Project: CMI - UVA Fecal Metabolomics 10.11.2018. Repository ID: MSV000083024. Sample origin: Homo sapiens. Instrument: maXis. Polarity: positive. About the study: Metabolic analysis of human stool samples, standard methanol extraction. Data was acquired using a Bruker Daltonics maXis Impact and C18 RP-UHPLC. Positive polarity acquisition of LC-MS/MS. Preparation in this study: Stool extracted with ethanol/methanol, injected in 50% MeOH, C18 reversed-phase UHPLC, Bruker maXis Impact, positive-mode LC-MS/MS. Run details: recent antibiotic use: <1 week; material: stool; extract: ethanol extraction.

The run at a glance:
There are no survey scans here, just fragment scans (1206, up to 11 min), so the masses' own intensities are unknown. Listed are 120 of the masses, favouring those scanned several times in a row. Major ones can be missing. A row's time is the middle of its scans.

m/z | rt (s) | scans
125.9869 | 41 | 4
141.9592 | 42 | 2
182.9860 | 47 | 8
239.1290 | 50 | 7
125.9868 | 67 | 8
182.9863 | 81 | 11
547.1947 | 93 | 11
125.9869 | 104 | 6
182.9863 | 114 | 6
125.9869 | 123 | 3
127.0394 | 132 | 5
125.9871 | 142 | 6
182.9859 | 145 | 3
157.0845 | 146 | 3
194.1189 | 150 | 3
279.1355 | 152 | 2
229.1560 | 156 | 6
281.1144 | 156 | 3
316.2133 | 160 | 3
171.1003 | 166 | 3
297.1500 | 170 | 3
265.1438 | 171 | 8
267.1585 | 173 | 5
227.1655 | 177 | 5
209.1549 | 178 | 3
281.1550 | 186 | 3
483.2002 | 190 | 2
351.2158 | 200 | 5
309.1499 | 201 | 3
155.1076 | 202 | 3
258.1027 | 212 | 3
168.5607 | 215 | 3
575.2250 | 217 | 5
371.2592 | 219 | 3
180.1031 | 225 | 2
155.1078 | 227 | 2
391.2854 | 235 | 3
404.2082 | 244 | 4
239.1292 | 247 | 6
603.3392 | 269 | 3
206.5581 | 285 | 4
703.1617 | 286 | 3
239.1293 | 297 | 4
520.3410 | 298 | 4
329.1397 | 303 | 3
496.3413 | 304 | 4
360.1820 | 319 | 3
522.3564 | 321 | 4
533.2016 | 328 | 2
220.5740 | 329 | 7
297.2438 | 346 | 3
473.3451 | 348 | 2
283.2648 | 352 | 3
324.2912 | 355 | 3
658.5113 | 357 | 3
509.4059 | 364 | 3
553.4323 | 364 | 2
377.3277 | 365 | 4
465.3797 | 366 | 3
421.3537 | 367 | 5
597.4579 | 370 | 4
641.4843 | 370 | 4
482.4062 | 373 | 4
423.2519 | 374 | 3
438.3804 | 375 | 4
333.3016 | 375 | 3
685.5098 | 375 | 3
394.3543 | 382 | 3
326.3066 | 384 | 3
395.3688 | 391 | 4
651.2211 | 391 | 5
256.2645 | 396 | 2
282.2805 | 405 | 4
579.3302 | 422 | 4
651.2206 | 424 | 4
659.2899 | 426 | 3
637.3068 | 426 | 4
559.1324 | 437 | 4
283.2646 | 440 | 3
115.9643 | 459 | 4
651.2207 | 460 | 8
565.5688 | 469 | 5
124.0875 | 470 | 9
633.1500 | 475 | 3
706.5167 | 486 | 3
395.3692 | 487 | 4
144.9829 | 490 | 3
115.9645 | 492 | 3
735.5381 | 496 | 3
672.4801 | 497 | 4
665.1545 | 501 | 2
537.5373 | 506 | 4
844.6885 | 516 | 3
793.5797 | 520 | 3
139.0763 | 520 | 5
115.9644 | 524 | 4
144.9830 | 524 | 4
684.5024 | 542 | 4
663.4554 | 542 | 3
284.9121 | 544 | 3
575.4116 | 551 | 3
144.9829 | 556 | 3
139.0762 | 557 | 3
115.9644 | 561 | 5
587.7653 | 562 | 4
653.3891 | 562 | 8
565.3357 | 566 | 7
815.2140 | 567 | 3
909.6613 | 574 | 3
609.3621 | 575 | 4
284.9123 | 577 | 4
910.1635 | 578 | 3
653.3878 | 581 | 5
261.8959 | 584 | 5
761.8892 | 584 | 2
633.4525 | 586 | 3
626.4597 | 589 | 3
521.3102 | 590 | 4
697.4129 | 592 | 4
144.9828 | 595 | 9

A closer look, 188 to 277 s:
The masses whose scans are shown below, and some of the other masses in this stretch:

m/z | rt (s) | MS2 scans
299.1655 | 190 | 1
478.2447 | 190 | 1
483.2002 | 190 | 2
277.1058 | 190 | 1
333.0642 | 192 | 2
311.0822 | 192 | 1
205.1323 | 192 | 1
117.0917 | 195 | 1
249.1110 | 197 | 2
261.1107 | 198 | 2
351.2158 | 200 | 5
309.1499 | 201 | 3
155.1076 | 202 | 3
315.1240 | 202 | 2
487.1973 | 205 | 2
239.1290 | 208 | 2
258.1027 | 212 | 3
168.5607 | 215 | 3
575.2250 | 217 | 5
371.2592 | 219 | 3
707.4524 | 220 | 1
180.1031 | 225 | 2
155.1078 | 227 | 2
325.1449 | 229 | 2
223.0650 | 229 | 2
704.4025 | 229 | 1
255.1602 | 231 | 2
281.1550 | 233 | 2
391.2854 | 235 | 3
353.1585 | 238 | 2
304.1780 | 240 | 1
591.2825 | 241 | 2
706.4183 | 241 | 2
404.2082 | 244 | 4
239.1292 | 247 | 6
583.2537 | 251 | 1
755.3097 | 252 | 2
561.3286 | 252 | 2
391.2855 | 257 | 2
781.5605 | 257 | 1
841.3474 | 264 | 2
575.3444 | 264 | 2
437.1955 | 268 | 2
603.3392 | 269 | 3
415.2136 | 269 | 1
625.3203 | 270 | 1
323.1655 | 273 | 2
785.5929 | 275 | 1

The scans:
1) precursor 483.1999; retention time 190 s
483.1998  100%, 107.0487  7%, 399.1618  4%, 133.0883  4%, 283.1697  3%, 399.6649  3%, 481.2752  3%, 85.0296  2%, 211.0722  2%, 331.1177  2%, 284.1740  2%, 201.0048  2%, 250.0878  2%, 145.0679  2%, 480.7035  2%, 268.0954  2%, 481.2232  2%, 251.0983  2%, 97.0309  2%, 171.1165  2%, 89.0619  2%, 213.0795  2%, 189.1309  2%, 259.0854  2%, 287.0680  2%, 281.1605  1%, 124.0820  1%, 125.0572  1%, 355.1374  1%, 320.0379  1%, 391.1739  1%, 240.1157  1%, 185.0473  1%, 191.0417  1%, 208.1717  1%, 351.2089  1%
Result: Tentative composition C25H32NaO8+. Another ion of the same compound would help confirm this.

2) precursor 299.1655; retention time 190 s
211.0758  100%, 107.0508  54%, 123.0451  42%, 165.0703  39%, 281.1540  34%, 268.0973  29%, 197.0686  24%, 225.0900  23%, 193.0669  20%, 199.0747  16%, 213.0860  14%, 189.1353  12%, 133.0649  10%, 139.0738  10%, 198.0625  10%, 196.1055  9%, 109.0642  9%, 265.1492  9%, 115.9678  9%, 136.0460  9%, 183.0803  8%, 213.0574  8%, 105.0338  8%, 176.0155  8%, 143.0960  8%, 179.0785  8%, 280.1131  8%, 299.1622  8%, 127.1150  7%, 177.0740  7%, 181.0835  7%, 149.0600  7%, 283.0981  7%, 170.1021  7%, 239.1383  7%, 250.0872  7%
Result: The ion is C19H23O3+.

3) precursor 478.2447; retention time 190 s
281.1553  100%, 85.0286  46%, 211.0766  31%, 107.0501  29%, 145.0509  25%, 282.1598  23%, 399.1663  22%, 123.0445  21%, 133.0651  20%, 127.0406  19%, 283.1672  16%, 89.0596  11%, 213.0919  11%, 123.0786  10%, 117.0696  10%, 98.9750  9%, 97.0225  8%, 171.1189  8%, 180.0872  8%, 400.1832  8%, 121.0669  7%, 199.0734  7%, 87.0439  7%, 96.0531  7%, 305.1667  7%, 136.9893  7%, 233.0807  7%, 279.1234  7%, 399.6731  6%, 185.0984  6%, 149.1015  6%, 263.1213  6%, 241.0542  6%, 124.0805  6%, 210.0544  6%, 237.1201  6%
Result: Assigned product ions: 281.1553 C19H21O2+, 211.0766 C14H11O2+, 85.0286 C4H5O2+. Ion C25H36NO8+, likely [M+NH4]+ of C25H32O8; structure open.
Structure candidates for C25H32O8 [M+NH4]+, most likely first: Aceroside I, OCC1OC(Oc2ccc3cc2Oc2ccc(cc2)CCC(O)CCCC3)C(O)C(O)C1O (19%); Aceroside B1, OCC1OC(Oc2ccc3cc2Oc2ccc(cc2)CCCCC(O)CC3)C(O)C(O)C1O (14%); OCC1OC(OC2CCCCc3ccc(O)c(c3)Oc3ccc(cc3)CC2)C(O)C(O)C1O (3%); none of these (64%)

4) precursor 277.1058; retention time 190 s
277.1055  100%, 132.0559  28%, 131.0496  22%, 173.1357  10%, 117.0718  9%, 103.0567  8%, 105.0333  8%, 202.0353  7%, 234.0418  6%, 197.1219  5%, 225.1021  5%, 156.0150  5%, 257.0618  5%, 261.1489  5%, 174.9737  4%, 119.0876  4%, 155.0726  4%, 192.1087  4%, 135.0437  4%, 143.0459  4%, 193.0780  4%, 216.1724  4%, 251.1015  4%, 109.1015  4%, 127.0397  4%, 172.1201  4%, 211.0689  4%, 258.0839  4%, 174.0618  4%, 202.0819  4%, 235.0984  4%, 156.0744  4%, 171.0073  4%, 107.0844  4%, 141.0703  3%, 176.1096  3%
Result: Low-mass fragments fit 141.0703 C11H9+, 109.1015 C8H13+. No formula scored well. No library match.

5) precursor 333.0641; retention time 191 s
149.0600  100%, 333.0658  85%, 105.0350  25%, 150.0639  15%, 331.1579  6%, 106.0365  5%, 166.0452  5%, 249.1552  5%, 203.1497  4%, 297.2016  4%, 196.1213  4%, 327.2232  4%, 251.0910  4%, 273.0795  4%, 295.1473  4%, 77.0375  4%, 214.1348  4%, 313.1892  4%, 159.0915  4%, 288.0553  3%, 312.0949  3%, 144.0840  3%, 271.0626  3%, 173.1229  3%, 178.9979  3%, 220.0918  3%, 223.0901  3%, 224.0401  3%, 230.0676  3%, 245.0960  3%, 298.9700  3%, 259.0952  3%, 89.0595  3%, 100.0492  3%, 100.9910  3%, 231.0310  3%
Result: Tentatively Sulfadimethoxine, COc1cc(NS(=O)(=O)c2ccc(N)cc2)nc(OC)n1 (C12H14N4O4S, [M+Na]+). Likely class: Benzene and substituted derivatives. Another ion of the same compound would help confirm this.

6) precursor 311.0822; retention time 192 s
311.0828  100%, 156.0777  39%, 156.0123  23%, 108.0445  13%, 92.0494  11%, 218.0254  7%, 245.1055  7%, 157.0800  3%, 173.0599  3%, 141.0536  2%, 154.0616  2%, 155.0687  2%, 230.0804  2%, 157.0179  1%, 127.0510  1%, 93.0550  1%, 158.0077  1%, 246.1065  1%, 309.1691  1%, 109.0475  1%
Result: Comes out with scan 5, and the two masses fit one molecule, C12H14N4O4S, as [M+Na]+ there and [M+H]+ here. Fragments: 156.0777 C6H10N3O2+, 156.0123 C6H6NO2S+, 108.0445 C6H6NO+, 92.0494 C6H6N+. [M+H]+ of C12H14N4O4S, probably Sulfadimethoxine, COc1cc(NS(=O)(=O)c2ccc(N)cc2)nc(OC)n1. Likely class: Benzene and substituted derivatives.
Structure candidates for C12H14N4O4S [M+H]+, most likely first: Sulfadimethoxine, COc1cc(NS(=O)(=O)c2ccc(N)cc2)nc(OC)n1 (79%); sulphamoprine, COc1cc(OC)nc(NS(=O)(=O)c2ccc(N)cc2)n1 (9%); Sulfadoxine, COc1ncnc(NS(=O)(=O)c2ccc(N)cc2)c1OC (5%); none of these (7%)

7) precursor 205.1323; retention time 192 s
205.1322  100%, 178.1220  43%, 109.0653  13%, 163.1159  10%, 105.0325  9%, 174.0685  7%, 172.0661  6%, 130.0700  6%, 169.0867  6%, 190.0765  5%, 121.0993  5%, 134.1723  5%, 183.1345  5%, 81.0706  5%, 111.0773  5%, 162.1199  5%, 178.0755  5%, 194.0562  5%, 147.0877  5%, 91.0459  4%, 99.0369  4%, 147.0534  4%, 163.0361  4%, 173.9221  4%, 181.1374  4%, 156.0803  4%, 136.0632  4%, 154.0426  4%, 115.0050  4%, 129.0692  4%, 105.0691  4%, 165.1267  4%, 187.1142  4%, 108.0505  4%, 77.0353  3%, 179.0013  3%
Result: Mass differences fit HCN to 178.1220. The ion is C10H18N2NaO+. Another ion of the same compound would help confirm this.

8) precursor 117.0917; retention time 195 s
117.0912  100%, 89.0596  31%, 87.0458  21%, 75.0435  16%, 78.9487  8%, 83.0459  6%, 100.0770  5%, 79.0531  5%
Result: Mass differences fit C2H4 to 89.0596. Ion C6H13O2+, likely [M+H]+ of C6H12O2; structure open. This scan alone may not settle the call.
Structure candidates for C6H12O2 [M+H]+, most likely first: hexanoate, CCCCCC(=O)O (21%); 2-Methylvaleric Acid, CCCC(C)C(=O)O (10%); ethyl butanoate, CCCC(=O)OCC (10%); Methyl pentanoate, CCCCC(=O)OC (8%); 2-ethylbutyric acid, CCC(CC)C(=O)O (6%); none of these (45%)

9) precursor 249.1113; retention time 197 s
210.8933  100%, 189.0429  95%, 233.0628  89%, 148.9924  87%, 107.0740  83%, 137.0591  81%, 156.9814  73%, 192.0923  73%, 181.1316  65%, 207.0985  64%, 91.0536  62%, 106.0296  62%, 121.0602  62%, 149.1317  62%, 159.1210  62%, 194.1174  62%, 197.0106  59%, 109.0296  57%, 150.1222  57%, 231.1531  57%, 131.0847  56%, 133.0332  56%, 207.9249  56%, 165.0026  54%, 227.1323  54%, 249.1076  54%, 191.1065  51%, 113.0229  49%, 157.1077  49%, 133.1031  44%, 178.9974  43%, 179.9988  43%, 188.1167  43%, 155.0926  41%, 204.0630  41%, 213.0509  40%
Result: Tentative composition C12H18NaO4+. This scan alone may not settle the call.

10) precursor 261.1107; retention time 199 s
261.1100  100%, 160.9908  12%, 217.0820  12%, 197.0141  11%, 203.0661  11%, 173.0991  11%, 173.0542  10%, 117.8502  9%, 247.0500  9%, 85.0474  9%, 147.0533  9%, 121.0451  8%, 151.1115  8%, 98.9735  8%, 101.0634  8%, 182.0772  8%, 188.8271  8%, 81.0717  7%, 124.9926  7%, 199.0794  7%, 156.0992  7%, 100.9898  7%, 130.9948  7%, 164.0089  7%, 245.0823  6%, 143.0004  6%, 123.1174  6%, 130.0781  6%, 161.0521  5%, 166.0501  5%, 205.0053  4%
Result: Tentative composition C13H18NaO4+. Another ion of the same compound would help confirm this.

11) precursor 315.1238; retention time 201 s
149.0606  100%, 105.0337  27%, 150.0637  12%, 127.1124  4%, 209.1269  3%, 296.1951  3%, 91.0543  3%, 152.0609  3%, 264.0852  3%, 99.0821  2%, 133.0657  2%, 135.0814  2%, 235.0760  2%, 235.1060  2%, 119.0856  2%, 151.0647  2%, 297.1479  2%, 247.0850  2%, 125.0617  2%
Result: Assigned ions: 149.0606 C9H9O2+, 105.0337 C7H5O+. [M+H]+ of C18H18O5, probably Diethylene glycol dibenzoate, O=C(OCCOCCOC(=O)c1ccccc1)c1ccccc1.
Structure candidates for C18H18O5 [M+H]+, most likely first: Diethylene glycol dibenzoate, O=C(OCCOCCOC(=O)c1ccccc1)c1ccccc1 (80%); none of these (20%)

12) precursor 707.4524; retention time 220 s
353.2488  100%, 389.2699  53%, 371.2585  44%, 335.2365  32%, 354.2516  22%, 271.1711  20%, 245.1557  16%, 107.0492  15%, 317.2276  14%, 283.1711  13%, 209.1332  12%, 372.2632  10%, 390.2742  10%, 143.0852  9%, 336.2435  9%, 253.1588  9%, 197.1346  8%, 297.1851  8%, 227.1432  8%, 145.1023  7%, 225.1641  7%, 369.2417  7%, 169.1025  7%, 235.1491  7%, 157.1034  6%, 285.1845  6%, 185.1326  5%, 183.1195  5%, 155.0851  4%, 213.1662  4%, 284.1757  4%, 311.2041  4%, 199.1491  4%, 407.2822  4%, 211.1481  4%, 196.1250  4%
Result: Low-mass fragments fit 169.1025 C13H13+, 145.1023 C11H13+. No formula scored well. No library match.

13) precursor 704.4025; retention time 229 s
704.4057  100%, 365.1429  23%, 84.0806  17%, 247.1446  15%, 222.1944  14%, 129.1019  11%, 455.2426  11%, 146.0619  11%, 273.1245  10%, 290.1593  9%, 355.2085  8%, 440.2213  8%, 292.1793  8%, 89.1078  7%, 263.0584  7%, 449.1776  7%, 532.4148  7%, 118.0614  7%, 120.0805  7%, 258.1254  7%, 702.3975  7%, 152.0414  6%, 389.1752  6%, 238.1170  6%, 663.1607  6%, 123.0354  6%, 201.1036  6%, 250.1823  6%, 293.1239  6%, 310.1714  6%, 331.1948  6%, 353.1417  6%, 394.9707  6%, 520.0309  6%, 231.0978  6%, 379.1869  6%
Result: Low-mass fragments fit 89.1078 C4H13N2+, 84.0806 C5H10N+. No formula scored well. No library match.

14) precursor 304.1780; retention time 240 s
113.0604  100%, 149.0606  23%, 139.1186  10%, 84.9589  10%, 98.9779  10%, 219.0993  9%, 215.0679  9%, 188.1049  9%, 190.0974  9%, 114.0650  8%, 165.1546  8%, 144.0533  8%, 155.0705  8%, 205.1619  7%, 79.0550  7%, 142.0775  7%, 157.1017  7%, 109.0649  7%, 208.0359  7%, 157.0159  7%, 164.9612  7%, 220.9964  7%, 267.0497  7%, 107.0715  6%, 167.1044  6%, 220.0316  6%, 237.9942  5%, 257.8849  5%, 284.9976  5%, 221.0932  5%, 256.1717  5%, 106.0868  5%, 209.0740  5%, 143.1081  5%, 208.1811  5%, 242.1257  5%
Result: Tentative composition C14H26NO6+. This scan alone may not settle the call.

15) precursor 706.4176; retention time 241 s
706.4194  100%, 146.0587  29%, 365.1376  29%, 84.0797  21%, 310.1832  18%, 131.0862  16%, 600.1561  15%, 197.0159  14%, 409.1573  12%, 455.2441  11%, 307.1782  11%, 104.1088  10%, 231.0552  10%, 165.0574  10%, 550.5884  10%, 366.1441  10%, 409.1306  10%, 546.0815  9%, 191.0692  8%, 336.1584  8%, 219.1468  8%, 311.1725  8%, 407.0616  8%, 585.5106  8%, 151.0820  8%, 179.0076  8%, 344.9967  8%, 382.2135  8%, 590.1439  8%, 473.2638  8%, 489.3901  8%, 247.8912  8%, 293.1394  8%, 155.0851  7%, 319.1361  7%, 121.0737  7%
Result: Low-mass fragments fit 131.0862 C10H11+. No formula scored well. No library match.

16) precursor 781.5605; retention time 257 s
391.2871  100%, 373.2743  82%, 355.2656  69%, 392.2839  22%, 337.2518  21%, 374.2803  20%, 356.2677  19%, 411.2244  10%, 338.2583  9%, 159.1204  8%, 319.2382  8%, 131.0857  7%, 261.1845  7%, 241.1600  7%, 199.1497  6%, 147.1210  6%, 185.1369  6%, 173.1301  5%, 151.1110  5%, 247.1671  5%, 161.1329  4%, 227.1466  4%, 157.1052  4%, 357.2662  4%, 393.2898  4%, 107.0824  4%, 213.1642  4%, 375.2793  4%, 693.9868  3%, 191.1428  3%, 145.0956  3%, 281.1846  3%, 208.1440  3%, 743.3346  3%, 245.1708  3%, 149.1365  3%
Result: Fragment formulas: 391.2871 C24H39O4+, 373.2743 C24H37O3+, 355.2656 C24H35O2+, 337.2518 C24H33O+, 261.1845 C17H25O2+, 131.0857 C10H11+. The ion is C48H77O8+. Likely class: Steroids and steroid derivatives.

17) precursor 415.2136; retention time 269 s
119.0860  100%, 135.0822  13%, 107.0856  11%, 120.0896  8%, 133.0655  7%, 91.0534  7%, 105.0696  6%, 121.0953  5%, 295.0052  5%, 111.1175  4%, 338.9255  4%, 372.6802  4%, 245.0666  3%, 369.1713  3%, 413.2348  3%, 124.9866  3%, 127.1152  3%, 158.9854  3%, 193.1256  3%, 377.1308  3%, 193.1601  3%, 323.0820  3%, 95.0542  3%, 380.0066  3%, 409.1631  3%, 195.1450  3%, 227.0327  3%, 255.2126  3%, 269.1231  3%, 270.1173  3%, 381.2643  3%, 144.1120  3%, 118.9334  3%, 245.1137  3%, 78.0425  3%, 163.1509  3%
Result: Assigned ions: 135.0822 C9H11O+, 133.0655 C9H9O+, 119.0860 C9H11+, 107.0856 C8H11+. The ion is C24H31O6+.

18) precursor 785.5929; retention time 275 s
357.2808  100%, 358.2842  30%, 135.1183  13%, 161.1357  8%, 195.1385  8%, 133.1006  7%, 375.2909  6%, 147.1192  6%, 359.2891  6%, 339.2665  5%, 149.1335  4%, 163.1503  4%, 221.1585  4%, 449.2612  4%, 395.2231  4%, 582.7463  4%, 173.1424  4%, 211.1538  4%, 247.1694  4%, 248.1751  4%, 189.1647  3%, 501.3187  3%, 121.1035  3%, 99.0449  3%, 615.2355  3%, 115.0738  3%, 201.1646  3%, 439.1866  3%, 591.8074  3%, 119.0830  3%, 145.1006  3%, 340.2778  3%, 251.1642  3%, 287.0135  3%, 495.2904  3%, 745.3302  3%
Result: Fragment formulas: 357.2808 C24H37O2+, 135.1183 C10H15+. The ion is C48H81O8+.

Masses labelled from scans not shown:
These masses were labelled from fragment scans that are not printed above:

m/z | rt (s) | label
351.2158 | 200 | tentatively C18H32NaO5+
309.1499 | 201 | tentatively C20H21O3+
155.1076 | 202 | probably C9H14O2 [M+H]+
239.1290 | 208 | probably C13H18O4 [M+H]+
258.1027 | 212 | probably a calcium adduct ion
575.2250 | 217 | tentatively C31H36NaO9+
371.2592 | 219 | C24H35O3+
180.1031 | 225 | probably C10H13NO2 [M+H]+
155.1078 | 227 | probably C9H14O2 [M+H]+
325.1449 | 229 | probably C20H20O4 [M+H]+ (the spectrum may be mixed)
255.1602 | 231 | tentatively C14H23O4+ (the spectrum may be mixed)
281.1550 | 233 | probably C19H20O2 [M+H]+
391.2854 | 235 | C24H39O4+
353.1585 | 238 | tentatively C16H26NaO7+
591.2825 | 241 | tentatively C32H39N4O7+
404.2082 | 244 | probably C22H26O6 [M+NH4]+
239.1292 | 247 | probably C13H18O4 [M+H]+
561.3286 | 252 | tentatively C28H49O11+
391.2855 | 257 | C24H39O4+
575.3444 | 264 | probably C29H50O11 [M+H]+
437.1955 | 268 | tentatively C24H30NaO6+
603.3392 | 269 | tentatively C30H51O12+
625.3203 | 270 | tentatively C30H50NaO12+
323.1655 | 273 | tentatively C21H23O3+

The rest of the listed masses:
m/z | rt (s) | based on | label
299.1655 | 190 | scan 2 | C19H23O3+
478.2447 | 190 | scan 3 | probably C25H32O8 [M+NH4]+
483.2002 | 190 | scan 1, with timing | probably [M+Na]+ of the molecule that gives 478.2447 (C25H32O8)
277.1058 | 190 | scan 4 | unassigned
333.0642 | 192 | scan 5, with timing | probably [M+Na]+ of the molecule that gives 311.0822 (likely Sulfadimethoxine), often an added standard
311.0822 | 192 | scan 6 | likely Sulfadimethoxine, C12H14N4O4S [M+H]+, often an added standard
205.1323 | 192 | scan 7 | probably C10H18N2NaO+
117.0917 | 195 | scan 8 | probably C6H12O2 [M+H]+
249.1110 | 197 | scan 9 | tentatively C12H18NaO4+
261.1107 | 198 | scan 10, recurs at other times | tentatively C13H18NaO4+ (perhaps background, or a peak's tail)
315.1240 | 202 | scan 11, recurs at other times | likely Diethylene glycol dibenzoate, C18H18O5 [M+H]+, usually a lab contaminant (perhaps background, or a peak's tail)
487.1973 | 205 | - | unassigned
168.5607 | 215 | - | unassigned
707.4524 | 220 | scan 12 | unassigned
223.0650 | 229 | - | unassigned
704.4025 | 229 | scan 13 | unassigned
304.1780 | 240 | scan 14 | tentatively C14H26NO6+
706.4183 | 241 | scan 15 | unassigned
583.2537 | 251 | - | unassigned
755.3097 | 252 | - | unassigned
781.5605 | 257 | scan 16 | C48H77O8+
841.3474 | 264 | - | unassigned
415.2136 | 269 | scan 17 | C24H31O6+
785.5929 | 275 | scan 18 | C48H81O8+

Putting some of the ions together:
- At 190 s, 2 masses probably come from one molecule, C25H32O8: 478.2447 [M+NH4]+ and 483.2002 [M+Na]+.
- At 192 s, 2 masses probably come from one molecule, likely Sulfadimethoxine (C12H14N4O4S), often an added standard: 311.0822 [M+H]+ and 333.0642 [M+Na]+.